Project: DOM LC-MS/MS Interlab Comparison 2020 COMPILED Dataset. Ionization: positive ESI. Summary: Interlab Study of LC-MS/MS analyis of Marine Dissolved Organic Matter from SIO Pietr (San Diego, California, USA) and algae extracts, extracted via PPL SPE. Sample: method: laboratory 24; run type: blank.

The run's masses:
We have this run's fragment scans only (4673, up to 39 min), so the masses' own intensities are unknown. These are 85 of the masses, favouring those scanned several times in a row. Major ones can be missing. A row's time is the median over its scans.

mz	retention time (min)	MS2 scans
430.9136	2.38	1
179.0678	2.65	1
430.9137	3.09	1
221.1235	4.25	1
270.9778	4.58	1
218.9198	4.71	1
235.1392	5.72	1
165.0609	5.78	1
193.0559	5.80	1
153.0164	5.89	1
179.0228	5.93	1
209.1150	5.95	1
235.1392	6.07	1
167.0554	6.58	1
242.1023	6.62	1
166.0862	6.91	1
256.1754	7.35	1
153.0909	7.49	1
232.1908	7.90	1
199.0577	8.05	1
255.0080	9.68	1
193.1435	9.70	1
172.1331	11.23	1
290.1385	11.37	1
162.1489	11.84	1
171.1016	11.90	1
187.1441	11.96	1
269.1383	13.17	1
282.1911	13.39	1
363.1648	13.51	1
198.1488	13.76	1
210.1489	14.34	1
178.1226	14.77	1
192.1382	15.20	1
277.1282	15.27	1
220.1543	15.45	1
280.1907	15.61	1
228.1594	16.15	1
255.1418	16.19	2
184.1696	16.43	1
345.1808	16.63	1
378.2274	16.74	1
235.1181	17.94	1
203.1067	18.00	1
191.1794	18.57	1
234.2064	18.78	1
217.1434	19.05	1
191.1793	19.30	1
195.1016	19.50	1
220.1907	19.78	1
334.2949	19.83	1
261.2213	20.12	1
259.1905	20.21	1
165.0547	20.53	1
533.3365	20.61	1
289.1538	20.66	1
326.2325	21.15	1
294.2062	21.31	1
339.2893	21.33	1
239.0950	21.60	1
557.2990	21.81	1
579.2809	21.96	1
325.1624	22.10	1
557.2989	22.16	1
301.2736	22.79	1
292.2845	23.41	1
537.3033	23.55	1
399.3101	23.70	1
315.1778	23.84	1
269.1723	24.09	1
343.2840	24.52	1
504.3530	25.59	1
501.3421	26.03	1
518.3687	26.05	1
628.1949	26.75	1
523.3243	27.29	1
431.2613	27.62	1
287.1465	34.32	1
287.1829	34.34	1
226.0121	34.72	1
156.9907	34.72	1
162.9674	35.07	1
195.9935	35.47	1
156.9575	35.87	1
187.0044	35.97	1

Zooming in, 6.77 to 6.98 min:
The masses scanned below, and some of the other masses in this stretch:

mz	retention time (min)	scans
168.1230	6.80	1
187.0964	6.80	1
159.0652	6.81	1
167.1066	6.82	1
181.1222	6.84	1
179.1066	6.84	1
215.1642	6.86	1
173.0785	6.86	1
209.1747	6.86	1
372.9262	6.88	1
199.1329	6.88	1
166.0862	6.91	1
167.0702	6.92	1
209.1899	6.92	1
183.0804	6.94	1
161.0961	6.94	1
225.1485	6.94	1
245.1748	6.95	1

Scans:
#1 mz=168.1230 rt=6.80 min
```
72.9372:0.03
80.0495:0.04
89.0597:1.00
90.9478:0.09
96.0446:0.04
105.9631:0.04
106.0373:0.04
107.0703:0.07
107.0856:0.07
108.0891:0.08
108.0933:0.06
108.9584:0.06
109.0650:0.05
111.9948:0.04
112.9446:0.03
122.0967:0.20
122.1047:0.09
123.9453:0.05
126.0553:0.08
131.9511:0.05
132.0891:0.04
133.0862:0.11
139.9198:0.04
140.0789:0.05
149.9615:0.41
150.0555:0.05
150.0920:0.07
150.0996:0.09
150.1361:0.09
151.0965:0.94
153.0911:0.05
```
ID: Likely formula C6H14O4 ([M+NH4]+, ion C6H18NO4+). (p = 0.98). Class: Organooxygen compounds.
Structure candidates for C6H14O4 [M+NH4]+, most likely first:
- Triethylene glycol, OCCOCCOCCO (0.47)
- something else (0.53)
Peaks:
- 151.0965 C6H15O4+ (NH3 lost)
- 133.0862 C6H13O3+ (H2O + NH3 lost)
- 107.0703 C4H11O3+ (C2H7NO lost)
- 89.0597 C4H9O2+

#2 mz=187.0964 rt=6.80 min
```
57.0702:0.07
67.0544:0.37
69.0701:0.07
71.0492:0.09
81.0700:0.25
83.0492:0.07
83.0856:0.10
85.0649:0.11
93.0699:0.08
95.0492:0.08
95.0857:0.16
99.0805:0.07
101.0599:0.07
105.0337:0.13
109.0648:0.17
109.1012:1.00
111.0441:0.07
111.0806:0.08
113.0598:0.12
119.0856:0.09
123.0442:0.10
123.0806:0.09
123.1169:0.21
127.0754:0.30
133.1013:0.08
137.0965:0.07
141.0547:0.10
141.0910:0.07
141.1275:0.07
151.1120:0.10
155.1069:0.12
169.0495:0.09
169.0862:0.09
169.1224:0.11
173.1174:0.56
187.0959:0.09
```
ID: Likely formula C9H14O4 ([M+H]+, ion C9H15O4+). (p = 0.92).
Peaks:
- 187.0959 precursor
- 169.0862 C9H13O3+ (H2O lost)
- 141.0910 C8H13O2+ (CH2O2 lost)
- 141.0547 C7H9O3+ (C2H6O lost)
- 127.0754 C7H11O2+ (C2H4O2 lost)
- 123.0806 C8H11O+ (CH2O2 + H2O lost)
- 123.0442 C7H7O2+
- 113.0598 C6H9O2+ (C3H6O2 lost)
- 111.0806 C7H11O+ (C2H4O3 lost)
- 111.0441 C6H7O2+ (C3H8O2 lost)
- 109.1012 C8H13+ (CH2O4 lost)
- 109.0648 C7H9O+ (C2H6O3 lost)
- 105.0337 C7H5O+
- 101.0599 C5H9O2+ (C4H6O2 lost)
- 99.0805 C6H11O+ (C3H4O3 lost)
- 95.0857 C7H11+ (C2H4O4 lost)
- 95.0492 C6H7O+ (C3H8O3 lost)
- 93.0699 C7H9+ (C2H6O4 lost)
- 85.0649 C5H9O+ (C4H6O3 lost)
- 83.0856 C6H11+ (C3H4O4 lost)
- 83.0492 C5H7O+ (C4H8O3 lost)
- 81.0700 C6H9+ (C3H6O4 lost)
- 71.0492 C4H7O+ (C5H8O3 lost)
- 69.0701 C5H9+ (C4H6O4 lost)
- 67.0544 C5H7+ (C4H8O4 lost)
- 57.0702 C4H9+ (C5H6O4 lost)

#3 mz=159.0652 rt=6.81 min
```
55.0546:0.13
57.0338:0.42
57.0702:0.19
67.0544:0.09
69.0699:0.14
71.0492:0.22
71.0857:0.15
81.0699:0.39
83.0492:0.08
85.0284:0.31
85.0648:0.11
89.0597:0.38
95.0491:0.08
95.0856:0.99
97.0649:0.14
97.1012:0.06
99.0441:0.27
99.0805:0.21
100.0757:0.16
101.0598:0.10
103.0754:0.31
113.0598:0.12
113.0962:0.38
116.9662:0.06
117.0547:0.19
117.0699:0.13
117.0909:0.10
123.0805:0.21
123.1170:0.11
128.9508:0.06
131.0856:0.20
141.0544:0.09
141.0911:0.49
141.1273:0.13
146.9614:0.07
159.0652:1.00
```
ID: Likely formula C7H10O4 ([M+H]+, ion C7H11O4+). (p = 0.84).
Peaks:
- 159.0652 precursor
- 141.0544 C7H9O3+ (H2O lost)
- 117.0547 C5H9O3+ (C2H2O lost)
- 113.0598 C6H9O2+ (CH2O2 lost)
- 103.0754 C5H11O2+ (C2O2 lost)
- 101.0598 C5H9O2+ (C2H2O2 lost)
- 99.0441 C5H7O2+ (C2H4O2 lost)
- 97.0649 C6H9O+ (CH2O3 lost)
- 95.0491 C6H7O+ (CH2O2 + H2O lost)
- 89.0597 C4H9O2+ (C3H2O2 lost)
- 85.0648 C5H9O+ (C2H2O3 lost)
- 85.0284 C4H5O2+ (C3H6O2 lost)
- 83.0492 C5H7O+ (C2H4O3 lost)
- 81.0699 C6H9+ (CH2O4 lost)
- 71.0857 C5H11+ (C2O4 lost)
- 71.0492 C4H7O+ (C3H4O3 lost)
- 69.0699 C5H9+ (C2H2O4 lost)
- 67.0544 C5H7+ (C2H4O4 lost)
- 57.0702 C4H9+ (C3H2O4 lost)
- 57.0338 C3H5O+ (C4H6O3 lost)
- 55.0546 C4H7+ (C3H4O4 lost)

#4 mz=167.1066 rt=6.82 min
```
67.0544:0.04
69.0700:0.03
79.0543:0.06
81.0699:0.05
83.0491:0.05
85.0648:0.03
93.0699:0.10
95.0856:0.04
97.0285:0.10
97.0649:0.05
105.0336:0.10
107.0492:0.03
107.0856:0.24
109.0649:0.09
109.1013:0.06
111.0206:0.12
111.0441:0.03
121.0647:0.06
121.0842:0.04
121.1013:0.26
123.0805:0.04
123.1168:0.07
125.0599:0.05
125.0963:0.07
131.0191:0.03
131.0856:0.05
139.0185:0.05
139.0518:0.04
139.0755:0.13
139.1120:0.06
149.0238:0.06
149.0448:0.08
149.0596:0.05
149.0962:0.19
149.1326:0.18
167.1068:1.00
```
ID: Composition C10H15O2+; not identified further. (p = 1.00).
Peaks:
- 167.1068 precursor
- 149.0962 C10H13O+ (H2O lost)
- 139.1120 C9H15O+ (CO lost)
- 139.0755 C8H11O2+ (C2H4 lost)
- 131.0856 C10H11+ (2 H2O lost)
- 125.0963 C8H13O+ (C2H2O lost)
- 125.0599 C7H9O2+ (C3H6 lost)
- 123.1168 C9H15+ (CO2 lost)
- 123.0805 C8H11O+ (C2H4O lost)
- 121.1013 C9H13+ (CH2O2 lost)
- 121.0647 C8H9O+ (C2H6O lost)
- 111.0441 C6H7O2+ (C4H8 lost)
- 109.1013 C8H13+ (C2H2O2 lost)
- 109.0649 C7H9O+ (C3H6O lost)
- 107.0856 C8H11+ (C2H4O2 lost)
- 107.0492 C7H7O+ (C3H8O lost)
- 105.0336 C7H5O+
- 97.0649 C6H9O+ (C4H6O lost)
- 97.0285 C5H5O2+ (C5H10 lost)
- 95.0856 C7H11+ (C3H4O2 lost)
- 93.0699 C7H9+ (C3H6O2 lost)
- 85.0648 C5H9O+ (C5H6O lost)
- 83.0491 C5H7O+ (C5H8O lost)
- 81.0699 C6H9+ (C4H6O2 lost)
- 79.0543 C6H7+ (C4H8O2 lost)
- 69.0700 C5H9+ (C5H6O2 lost)
- 67.0544 C5H7+ (C5H8O2 lost)

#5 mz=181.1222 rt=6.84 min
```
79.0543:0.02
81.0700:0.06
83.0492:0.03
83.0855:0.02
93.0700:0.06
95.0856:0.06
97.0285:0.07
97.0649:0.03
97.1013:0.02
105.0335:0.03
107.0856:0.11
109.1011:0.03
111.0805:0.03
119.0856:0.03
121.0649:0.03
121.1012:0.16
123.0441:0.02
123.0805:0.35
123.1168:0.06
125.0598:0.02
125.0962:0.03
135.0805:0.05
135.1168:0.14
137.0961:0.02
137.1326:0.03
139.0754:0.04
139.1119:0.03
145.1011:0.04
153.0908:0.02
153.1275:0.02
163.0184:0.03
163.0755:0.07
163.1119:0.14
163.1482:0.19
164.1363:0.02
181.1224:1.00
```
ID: Composition C11H17O2+; not identified further. (p = 1.00).
Structure candidates for C11H16O2 [M+H]+, most likely first:
- Dihydroactinidiolide, CC1(C)CCCC2(C)OC(=O)C=C12 (0.09)
- CC1=C(C)C2(C)CC(=O)OC2(C)C1 (0.04)
- something else (0.87)
Peaks:
- 181.1224 precursor
- 163.1119 C11H15O+ (H2O lost)
- 153.1275 C10H17O+ (CO lost)
- 153.0908 C9H13O2+ (C2H4 lost)
- 145.1011 C11H13+ (2 H2O lost)
- 139.1119 C9H15O+ (C2H2O lost)
- 139.0754 C8H11O2+ (C3H6 lost)
- 137.1326 C10H17+ (CO2 lost)
- 137.0961 C9H13O+ (C2H4O lost)
- 135.1168 C10H15+ (CH2O2 lost)
- 135.0805 C9H11O+ (C2H6O lost)
- 125.0962 C8H13O+ (C3H4O lost)
- 125.0598 C7H9O2+ (C4H8 lost)
- 123.1168 C9H15+ (C2H2O2 lost)
- 123.0805 C8H11O+ (C3H6O lost)
- 123.0441 C7H7O2+ (C4H10 lost)
- 121.1012 C9H13+ (C2H4O2 lost)
- 121.0649 C8H9O+ (C3H8O lost)
- 119.0856 C9H11+ (C2H6O2 lost)
- 111.0805 C7H11O+ (C4H6O lost)
- 109.1011 C8H13+ (C3H4O2 lost)
- 107.0856 C8H11+ (C3H6O2 lost)
- 97.1013 C7H13+ (C4H4O2 lost)
- 97.0649 C6H9O+ (C5H8O lost)
- 97.0285 C5H5O2+ (C6H12 lost)
- 95.0856 C7H11+ (C4H6O2 lost)
- 93.0700 C7H9+ (C4H8O2 lost)
- 83.0855 C6H11+ (C5H6O2 lost)
- 83.0492 C5H7O+ (C6H10O lost)
- 81.0700 C6H9+ (C5H8O2 lost)
- 79.0543 C6H7+ (C5H10O2 lost)

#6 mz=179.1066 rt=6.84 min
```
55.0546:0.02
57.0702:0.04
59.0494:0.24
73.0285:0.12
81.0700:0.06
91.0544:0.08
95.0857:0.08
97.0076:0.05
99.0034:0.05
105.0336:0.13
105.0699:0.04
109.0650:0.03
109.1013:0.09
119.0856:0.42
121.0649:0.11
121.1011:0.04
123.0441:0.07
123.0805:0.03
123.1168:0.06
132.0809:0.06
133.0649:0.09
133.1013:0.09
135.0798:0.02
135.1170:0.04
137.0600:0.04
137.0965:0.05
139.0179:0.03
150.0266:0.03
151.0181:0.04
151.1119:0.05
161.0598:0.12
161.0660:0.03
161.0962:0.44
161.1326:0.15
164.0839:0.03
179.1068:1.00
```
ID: Composition C11H15O2+; not identified further. (p = 1.00).
Peaks:
- 179.1068 precursor
- 161.0962 C11H13O+ (H2O lost)
- 151.1119 C10H15O+ (CO lost)
- 137.0965 C9H13O+ (C2H2O lost)
- 137.0600 C8H9O2+ (C3H6 lost)
- 135.1170 C10H15+ (CO2 lost)
- 135.0798 C9H11O+ (C2H4O lost)
- 133.1013 C10H13+ (CH2O2 lost)
- 133.0649 C9H9O+ (C2H6O lost)
- 123.1168 C9H15+ (C2O2 lost)
- 123.0805 C8H11O+ (C3H4O lost)
- 123.0441 C7H7O2+ (C4H8 lost)
- 121.1011 C9H13+ (C2H2O2 lost)
- 121.0649 C8H9O+ (C3H6O lost)
- 119.0856 C9H11+ (C2H4O2 lost)
- 109.1013 C8H13+ (C3H2O2 lost)
- 109.0650 C7H9O+ (C4H6O lost)
- 105.0699 C8H9+ (C3H6O2 lost)
- 105.0336 C7H5O+ (C4H10O lost)
- 95.0857 C7H11+ (C4H4O2 lost)
- 91.0544 C7H7+ (C4H8O2 lost)
- 81.0700 C6H9+ (C5H6O2 lost)
- 73.0285 C3H5O2+ (C8H10 lost)
- 59.0494 C3H7O+ (C8H8O lost)
- 57.0702 C4H9+ (C7H6O2 lost)
- 55.0546 C4H7+ (C7H8O2 lost)

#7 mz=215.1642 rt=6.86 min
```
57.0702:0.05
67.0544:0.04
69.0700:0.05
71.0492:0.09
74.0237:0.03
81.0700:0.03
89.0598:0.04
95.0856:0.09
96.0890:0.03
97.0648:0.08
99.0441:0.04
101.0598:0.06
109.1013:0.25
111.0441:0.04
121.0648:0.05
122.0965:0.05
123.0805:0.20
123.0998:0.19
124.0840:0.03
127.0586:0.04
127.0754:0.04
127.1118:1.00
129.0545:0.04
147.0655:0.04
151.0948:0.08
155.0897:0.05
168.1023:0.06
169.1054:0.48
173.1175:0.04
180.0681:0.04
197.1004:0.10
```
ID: Likely formula C12H22O3 ([M+H]+, ion C12H23O3+). (p = 0.80).
Peaks:
- 173.1175 C9H17O3+ (C3H6 lost)
- 129.0545 C6H9O3+ (C6H14 lost)
- 127.1118 C8H15O+ (C4H8O2 lost)
- 109.1013 C8H13+ (C4H10O3 lost)
- 101.0598 C5H9O2+ (C7H14O lost)
- 99.0441 C5H7O2+ (C7H16O lost)
- 97.0648 C6H9O+ (C6H14O2 lost)
- 95.0856 C7H11+ (C5H12O3 lost)
- 71.0492 C4H7O+ (C8H16O2 lost)
- 69.0700 C5H9+ (C7H14O3 lost)
- 67.0544 C5H7+ (C7H16O3 lost)
- 57.0702 C4H9+ (C8H14O3 lost)

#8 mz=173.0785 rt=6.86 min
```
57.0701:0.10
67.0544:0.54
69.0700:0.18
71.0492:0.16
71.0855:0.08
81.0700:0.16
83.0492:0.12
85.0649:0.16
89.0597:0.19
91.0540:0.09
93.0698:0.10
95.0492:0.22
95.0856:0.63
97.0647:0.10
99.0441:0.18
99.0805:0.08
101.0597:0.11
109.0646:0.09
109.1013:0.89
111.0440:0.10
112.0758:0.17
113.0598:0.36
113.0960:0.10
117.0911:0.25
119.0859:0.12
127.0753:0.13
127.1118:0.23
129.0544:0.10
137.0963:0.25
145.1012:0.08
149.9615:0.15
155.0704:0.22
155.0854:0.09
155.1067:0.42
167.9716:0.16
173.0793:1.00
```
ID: Likely formula C6H14O4 ([M+Na]+, ion C6H14NaO4+).

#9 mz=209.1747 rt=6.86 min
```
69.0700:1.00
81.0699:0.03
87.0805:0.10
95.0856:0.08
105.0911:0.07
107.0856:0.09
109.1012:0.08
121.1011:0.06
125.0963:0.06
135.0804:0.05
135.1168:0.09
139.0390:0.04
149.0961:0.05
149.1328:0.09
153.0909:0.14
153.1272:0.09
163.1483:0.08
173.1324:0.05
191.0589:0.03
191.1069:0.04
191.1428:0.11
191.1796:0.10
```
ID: Composition C10H25O4+; not identified further. This ion alone may not settle the call. (p = 0.94).
Peaks:
- 125.0963 C8H13O+
- 121.1011 C9H13+
- 109.1012 C8H13+
- 107.0856 C8H11+
- 105.0911 C5H13O2+ (C5H12O2 lost)
- 95.0856 C7H11+
- 87.0805 C5H11O+
- 69.0700 C5H9+

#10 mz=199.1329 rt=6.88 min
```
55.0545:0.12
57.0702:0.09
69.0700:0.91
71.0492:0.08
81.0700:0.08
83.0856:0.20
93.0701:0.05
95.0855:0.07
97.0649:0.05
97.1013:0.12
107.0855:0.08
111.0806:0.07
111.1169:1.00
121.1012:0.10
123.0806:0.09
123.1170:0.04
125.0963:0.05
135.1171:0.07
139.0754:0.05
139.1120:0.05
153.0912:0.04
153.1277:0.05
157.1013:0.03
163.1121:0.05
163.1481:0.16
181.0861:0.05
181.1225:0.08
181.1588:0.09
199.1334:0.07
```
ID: Composition C11H19O3+; not identified further. (p = 0.99).
Peaks:
- 199.1334 precursor
- 181.1225 C11H17O2+ (H2O lost)
- 163.1121 C11H15O+ (2 H2O lost)
- 153.1277 C10H17O+ (CH2O2 lost)
- 139.1120 C9H15O+ (C2H4O2 lost)
- 139.0754 C8H11O2+ (C3H8O lost)
- 135.1171 C10H15+ (CH2O2 + H2O lost)
- 125.0963 C8H13O+ (C3H6O2 lost)
- 123.0806 C8H11O+ (C3H8O2 lost)
- 121.1012 C9H13+ (C2H6O3 lost)
- 111.1169 C8H15+ (C3H4O3 lost)
- 111.0806 C7H11O+ (C4H8O2 lost)
- 107.0855 C8H11+ (C3H8O3 lost)
- 97.1013 C7H13+ (C4H6O3 lost)
- 97.0649 C6H9O+ (C5H10O2 lost)
- 95.0855 C7H11+ (C4H8O3 lost)
- 93.0701 C7H9+ (C4H10O3 lost)
- 83.0856 C6H11+ (C5H8O3 lost)
- 81.0700 C6H9+ (C5H10O3 lost)
- 71.0492 C4H7O+ (C7H12O2 lost)
- 69.0700 C5H9+ (C6H10O3 lost)
- 57.0702 C4H9+ (C7H10O3 lost)
- 55.0545 C4H7+ (C7H12O3 lost)

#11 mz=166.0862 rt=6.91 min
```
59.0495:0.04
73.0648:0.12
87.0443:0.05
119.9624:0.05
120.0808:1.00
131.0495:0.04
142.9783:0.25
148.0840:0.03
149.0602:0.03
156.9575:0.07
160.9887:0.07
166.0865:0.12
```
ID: Likely formula C9H11NO2 ([M+H]+, ion C9H12NO2+). (p = 0.94).
Structure candidates, most likely first:
- Cinnamic acid, O=C(O)C=Cc1ccccc1 as [M+NH4]+ (0.18)
- Phenylalanine, NC(Cc1ccccc1)C(=O)O as [M+H]+ (0.09)
- something else (0.73)
Peaks:
- 166.0865 precursor
- 131.0495 C9H7O+ (H2O + NH3 lost)
- 120.0808 C8H10N+ (CH2O2 lost)
- 87.0443 C4H7O2+ (C5H5N lost)
- 73.0648 C4H9O+ (C5H3NO lost)
- 59.0495 C3H7O+ (C6H5NO lost)

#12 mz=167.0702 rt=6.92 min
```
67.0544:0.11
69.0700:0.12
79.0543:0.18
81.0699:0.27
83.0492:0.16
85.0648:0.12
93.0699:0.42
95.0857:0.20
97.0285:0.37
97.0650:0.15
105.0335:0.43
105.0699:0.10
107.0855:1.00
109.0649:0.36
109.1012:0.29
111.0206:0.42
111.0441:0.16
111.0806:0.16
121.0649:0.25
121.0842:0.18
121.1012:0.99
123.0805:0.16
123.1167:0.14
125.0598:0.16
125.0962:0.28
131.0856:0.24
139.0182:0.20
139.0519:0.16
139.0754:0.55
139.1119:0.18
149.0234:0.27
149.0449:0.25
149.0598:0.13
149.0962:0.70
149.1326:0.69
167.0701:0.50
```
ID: Likely formula C9H10O3 ([M+H]+, ion C9H11O3+). (p = 0.79).
Structure candidates for C9H10O3 [M+H]+, most likely first:
- 3-phenyllactic acid, O=C(O)C(O)Cc1ccccc1 (0.05)
- COC(C(=O)O)c1ccccc1 (0.05)
- something else (0.90)
Peaks:
- 167.0701 precursor
- 149.0598 C9H9O2+ (H2O lost)
- 139.0754 C8H11O2+ (CO lost)
- 125.0598 C7H9O2+ (C2H2O lost)
- 123.0805 C8H11O+ (CO2 lost)
- 121.0649 C8H9O+ (CH2O2 lost)
- 111.0806 C7H11O+ (C2O2 lost)
- 111.0441 C6H7O2+ (C3H4O lost)
- 109.0649 C7H9O+ (C2H2O2 lost)
- 105.0699 C8H9+ (CH2O3 lost)
- 105.0335 C7H5O+ (C2H6O2 lost)
- 97.0650 C6H9O+ (C3H2O2 lost)
- 97.0285 C5H5O2+ (C4H6O lost)
- 95.0857 C7H11+ (C2O3 lost)
- 93.0699 C7H9+ (C2H2O3 lost)
- 85.0648 C5H9O+ (C4H2O2 lost)
- 83.0492 C5H7O+ (C4H4O2 lost)
- 81.0699 C6H9+ (C3H2O3 lost)
- 79.0543 C6H7+ (C3H4O3 lost)
- 69.0700 C5H9+ (C4H2O3 lost)
- 67.0544 C5H7+ (C4H4O3 lost)

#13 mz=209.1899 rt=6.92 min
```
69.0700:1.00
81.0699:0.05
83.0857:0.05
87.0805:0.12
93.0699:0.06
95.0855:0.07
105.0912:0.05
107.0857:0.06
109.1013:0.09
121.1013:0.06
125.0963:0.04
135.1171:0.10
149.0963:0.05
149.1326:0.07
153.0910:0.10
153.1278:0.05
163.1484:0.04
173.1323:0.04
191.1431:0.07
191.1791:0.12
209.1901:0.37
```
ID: Composition C14H25O+; not identified further. (p = 0.99).
Peaks:
- 209.1901 precursor
- 191.1791 C14H23+ (H2O lost)
- 163.1484 C12H19+ (C2H6O lost)
- 153.1278 C10H17O+ (C4H8 lost)
- 149.1326 C11H17+ (C3H8O lost)
- 135.1171 C10H15+ (C4H10O lost)
- 125.0963 C8H13O+ (C6H12 lost)
- 121.1013 C9H13+ (C5H12O lost)
- 109.1013 C8H13+ (C6H12O lost)
- 107.0857 C8H11+ (C6H14O lost)
- 95.0855 C7H11+ (C7H14O lost)
- 93.0699 C7H9+ (C7H16O lost)
- 87.0805 C5H11O+ (C9H14 lost)
- 83.0857 C6H11+ (C8H14O lost)
- 81.0699 C6H9+ (C8H16O lost)
- 69.0700 C5H9+ (C9H16O lost)

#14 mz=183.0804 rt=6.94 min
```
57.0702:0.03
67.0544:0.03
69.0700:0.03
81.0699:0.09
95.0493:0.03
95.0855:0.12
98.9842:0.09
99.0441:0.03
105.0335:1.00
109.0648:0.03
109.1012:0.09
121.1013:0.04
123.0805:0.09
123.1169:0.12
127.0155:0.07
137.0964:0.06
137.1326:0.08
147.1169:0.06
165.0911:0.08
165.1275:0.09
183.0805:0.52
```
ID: Tentatively Benzophenone, O=C(c1ccccc1)c1ccccc1 or a related isomer (C13H10O, [M+H]+). (p = 0.50).
Structure candidates for C13H10O [M+H]+, most likely first:
- Benzophenone, O=C(c1ccccc1)c1ccccc1 (0.36)
- something else (0.64)
Peaks:
- 183.0805 precursor
- 105.0335 C7H5O+ (C6H6 lost)

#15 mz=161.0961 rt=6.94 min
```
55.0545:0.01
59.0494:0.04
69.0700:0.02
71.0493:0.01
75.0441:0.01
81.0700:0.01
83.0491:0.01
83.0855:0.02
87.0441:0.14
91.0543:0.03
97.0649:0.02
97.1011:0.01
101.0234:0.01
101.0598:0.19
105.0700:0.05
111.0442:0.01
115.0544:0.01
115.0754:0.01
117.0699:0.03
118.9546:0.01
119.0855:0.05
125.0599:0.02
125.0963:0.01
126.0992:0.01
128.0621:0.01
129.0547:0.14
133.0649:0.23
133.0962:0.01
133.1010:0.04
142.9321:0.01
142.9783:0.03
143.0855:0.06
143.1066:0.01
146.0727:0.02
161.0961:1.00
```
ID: Composition C11H13O+; not identified further. (p = 0.94).
Peaks:
- 161.0961 precursor
- 143.0855 C11H11+ (H2O lost)
- 133.1010 C10H13+ (CO lost)
- 133.0649 C9H9O+ (C2H4 lost)
- 119.0855 C9H11+ (C2H2O lost)
- 117.0699 C9H9+ (C2H4O lost)
- 115.0544 C9H7+ (C2H6O lost)
- 105.0700 C8H9+ (C3H4O lost)
- 97.0649 C6H9O+ (C5H4 lost)
- 91.0543 C7H7+ (C4H6O lost)
- 81.0700 C6H9+ (C5H4O lost)
- 69.0700 C5H9+ (C6H4O lost)
- 59.0494 C3H7O+ (C8H6 lost)
- 55.0545 C4H7+ (C7H6O lost)

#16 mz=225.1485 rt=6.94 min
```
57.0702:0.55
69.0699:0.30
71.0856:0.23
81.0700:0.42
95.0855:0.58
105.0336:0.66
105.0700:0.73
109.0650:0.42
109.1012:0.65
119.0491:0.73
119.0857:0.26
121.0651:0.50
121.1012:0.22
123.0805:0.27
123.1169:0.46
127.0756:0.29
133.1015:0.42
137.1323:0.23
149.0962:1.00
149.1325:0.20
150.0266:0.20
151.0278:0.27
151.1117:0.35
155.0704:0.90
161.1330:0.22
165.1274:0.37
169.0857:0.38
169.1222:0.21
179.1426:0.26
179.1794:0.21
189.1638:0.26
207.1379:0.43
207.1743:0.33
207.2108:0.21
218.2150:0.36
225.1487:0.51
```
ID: Composition C13H21O3+; not identified further. (p = 1.00).
Peaks:
- 225.1487 precursor
- 207.1379 C13H19O2+ (H2O lost)
- 179.1426 C12H19O+ (CH2O2 lost)
- 169.1222 C10H17O2+ (C3H4O lost)
- 169.0857 C9H13O3+ (C4H8 lost)
- 165.1274 C11H17O+ (C2H4O2 lost)
- 161.1330 C12H17+ (CH2O2 + H2O lost)
- 155.0704 C8H11O3+ (C5H10 lost)
- 151.1117 C10H15O+ (C3H6O2 lost)
- 149.1325 C11H17+ (C2H4O3 lost)
- 149.0962 C10H13O+ (C3H8O2 lost)
- 137.1323 C10H17+ (C3H4O3 lost)
- 133.1015 C10H13+ (C3H8O3 lost)
- 127.0756 C7H11O2+ (C6H10O lost)
- 123.1169 C9H15+ (C4H6O3 lost)
- 123.0805 C8H11O+ (C5H10O2 lost)
- 121.1012 C9H13+ (C4H8O3 lost)
- 121.0651 C8H9O+ (C5H12O2 lost)
- 119.0857 C9H11+ (C4H10O3 lost)
- 119.0491 C8H7O+
- 109.1012 C8H13+ (C5H8O3 lost)
- 109.0650 C7H9O+ (C6H12O2 lost)
- 105.0700 C8H9+ (C5H12O3 lost)
- 105.0336 C7H5O+
- 95.0855 C7H11+ (C6H10O3 lost)
- 81.0700 C6H9+ (C7H12O3 lost)
- 71.0856 C5H11+ (C8H10O3 lost)
- 69.0699 C5H9+ (C8H12O3 lost)
- 57.0702 C4H9+ (C9H12O3 lost)

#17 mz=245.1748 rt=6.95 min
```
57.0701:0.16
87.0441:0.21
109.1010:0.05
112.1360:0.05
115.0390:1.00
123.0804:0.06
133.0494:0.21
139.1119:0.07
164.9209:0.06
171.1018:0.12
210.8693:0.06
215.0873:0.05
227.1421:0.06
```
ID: Likely formula C13H24O4 ([M+H]+, ion C13H25O4+). (p = 0.78). Class: Fatty Acyls.
Peaks:
- 171.1018 C9H15O3+ (C4H10O lost)
- 139.1119 C9H15O+ (C4H10O3 lost)
- 133.0494 C5H9O4+ (C8H16 lost)
- 123.0804 C8H11O+
- 115.0390 C5H7O3+ (C8H18O lost)
- 109.1010 C8H13+ (C5H12O4 lost)
- 87.0441 C4H7O2+ (C9H18O2 lost)
- 57.0701 C4H9+ (C9H16O4 lost)

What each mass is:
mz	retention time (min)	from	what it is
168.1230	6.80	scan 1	probably C6H14O4 [M+NH4]+
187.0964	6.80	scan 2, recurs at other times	probably C9H14O4 [M+H]+ (perhaps background, or a peak's tail)
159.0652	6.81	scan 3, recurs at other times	probably C7H10O4 [M+H]+ (perhaps background, or a peak's tail)
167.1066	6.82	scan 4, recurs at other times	C10H15O2+ (perhaps background, or a peak's tail)
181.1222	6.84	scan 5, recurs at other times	C11H17O2+ (perhaps background, or a peak's tail)
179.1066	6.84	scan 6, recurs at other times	C11H15O2+ (perhaps background, or a peak's tail)
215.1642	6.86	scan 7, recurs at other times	probably C12H22O3 [M+H]+ (perhaps background, or a peak's tail)
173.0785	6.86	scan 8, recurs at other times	probably C6H14O4 [M+Na]+ (perhaps background, or a peak's tail)
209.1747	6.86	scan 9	probably C10H25O4+
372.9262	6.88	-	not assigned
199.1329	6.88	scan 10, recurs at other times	C11H19O3+ (perhaps background, or a peak's tail)
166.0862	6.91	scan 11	probably C9H11NO2 [M+H]+
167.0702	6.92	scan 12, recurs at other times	probably C9H10O3 [M+H]+ (perhaps background, or a peak's tail)
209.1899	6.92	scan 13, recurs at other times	C14H25O+ (perhaps background, or a peak's tail)
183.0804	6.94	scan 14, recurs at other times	tentatively Benzophenone or an isomer, C13H10O [M+H]+, usually a lab contaminant (perhaps background, or a peak's tail)
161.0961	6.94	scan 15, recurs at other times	C11H13O+ (perhaps background, or a peak's tail)
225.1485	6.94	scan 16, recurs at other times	C13H21O3+ (perhaps background, or a peak's tail)
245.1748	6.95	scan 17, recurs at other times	probably C13H24O4 [M+H]+ (perhaps background, or a peak's tail)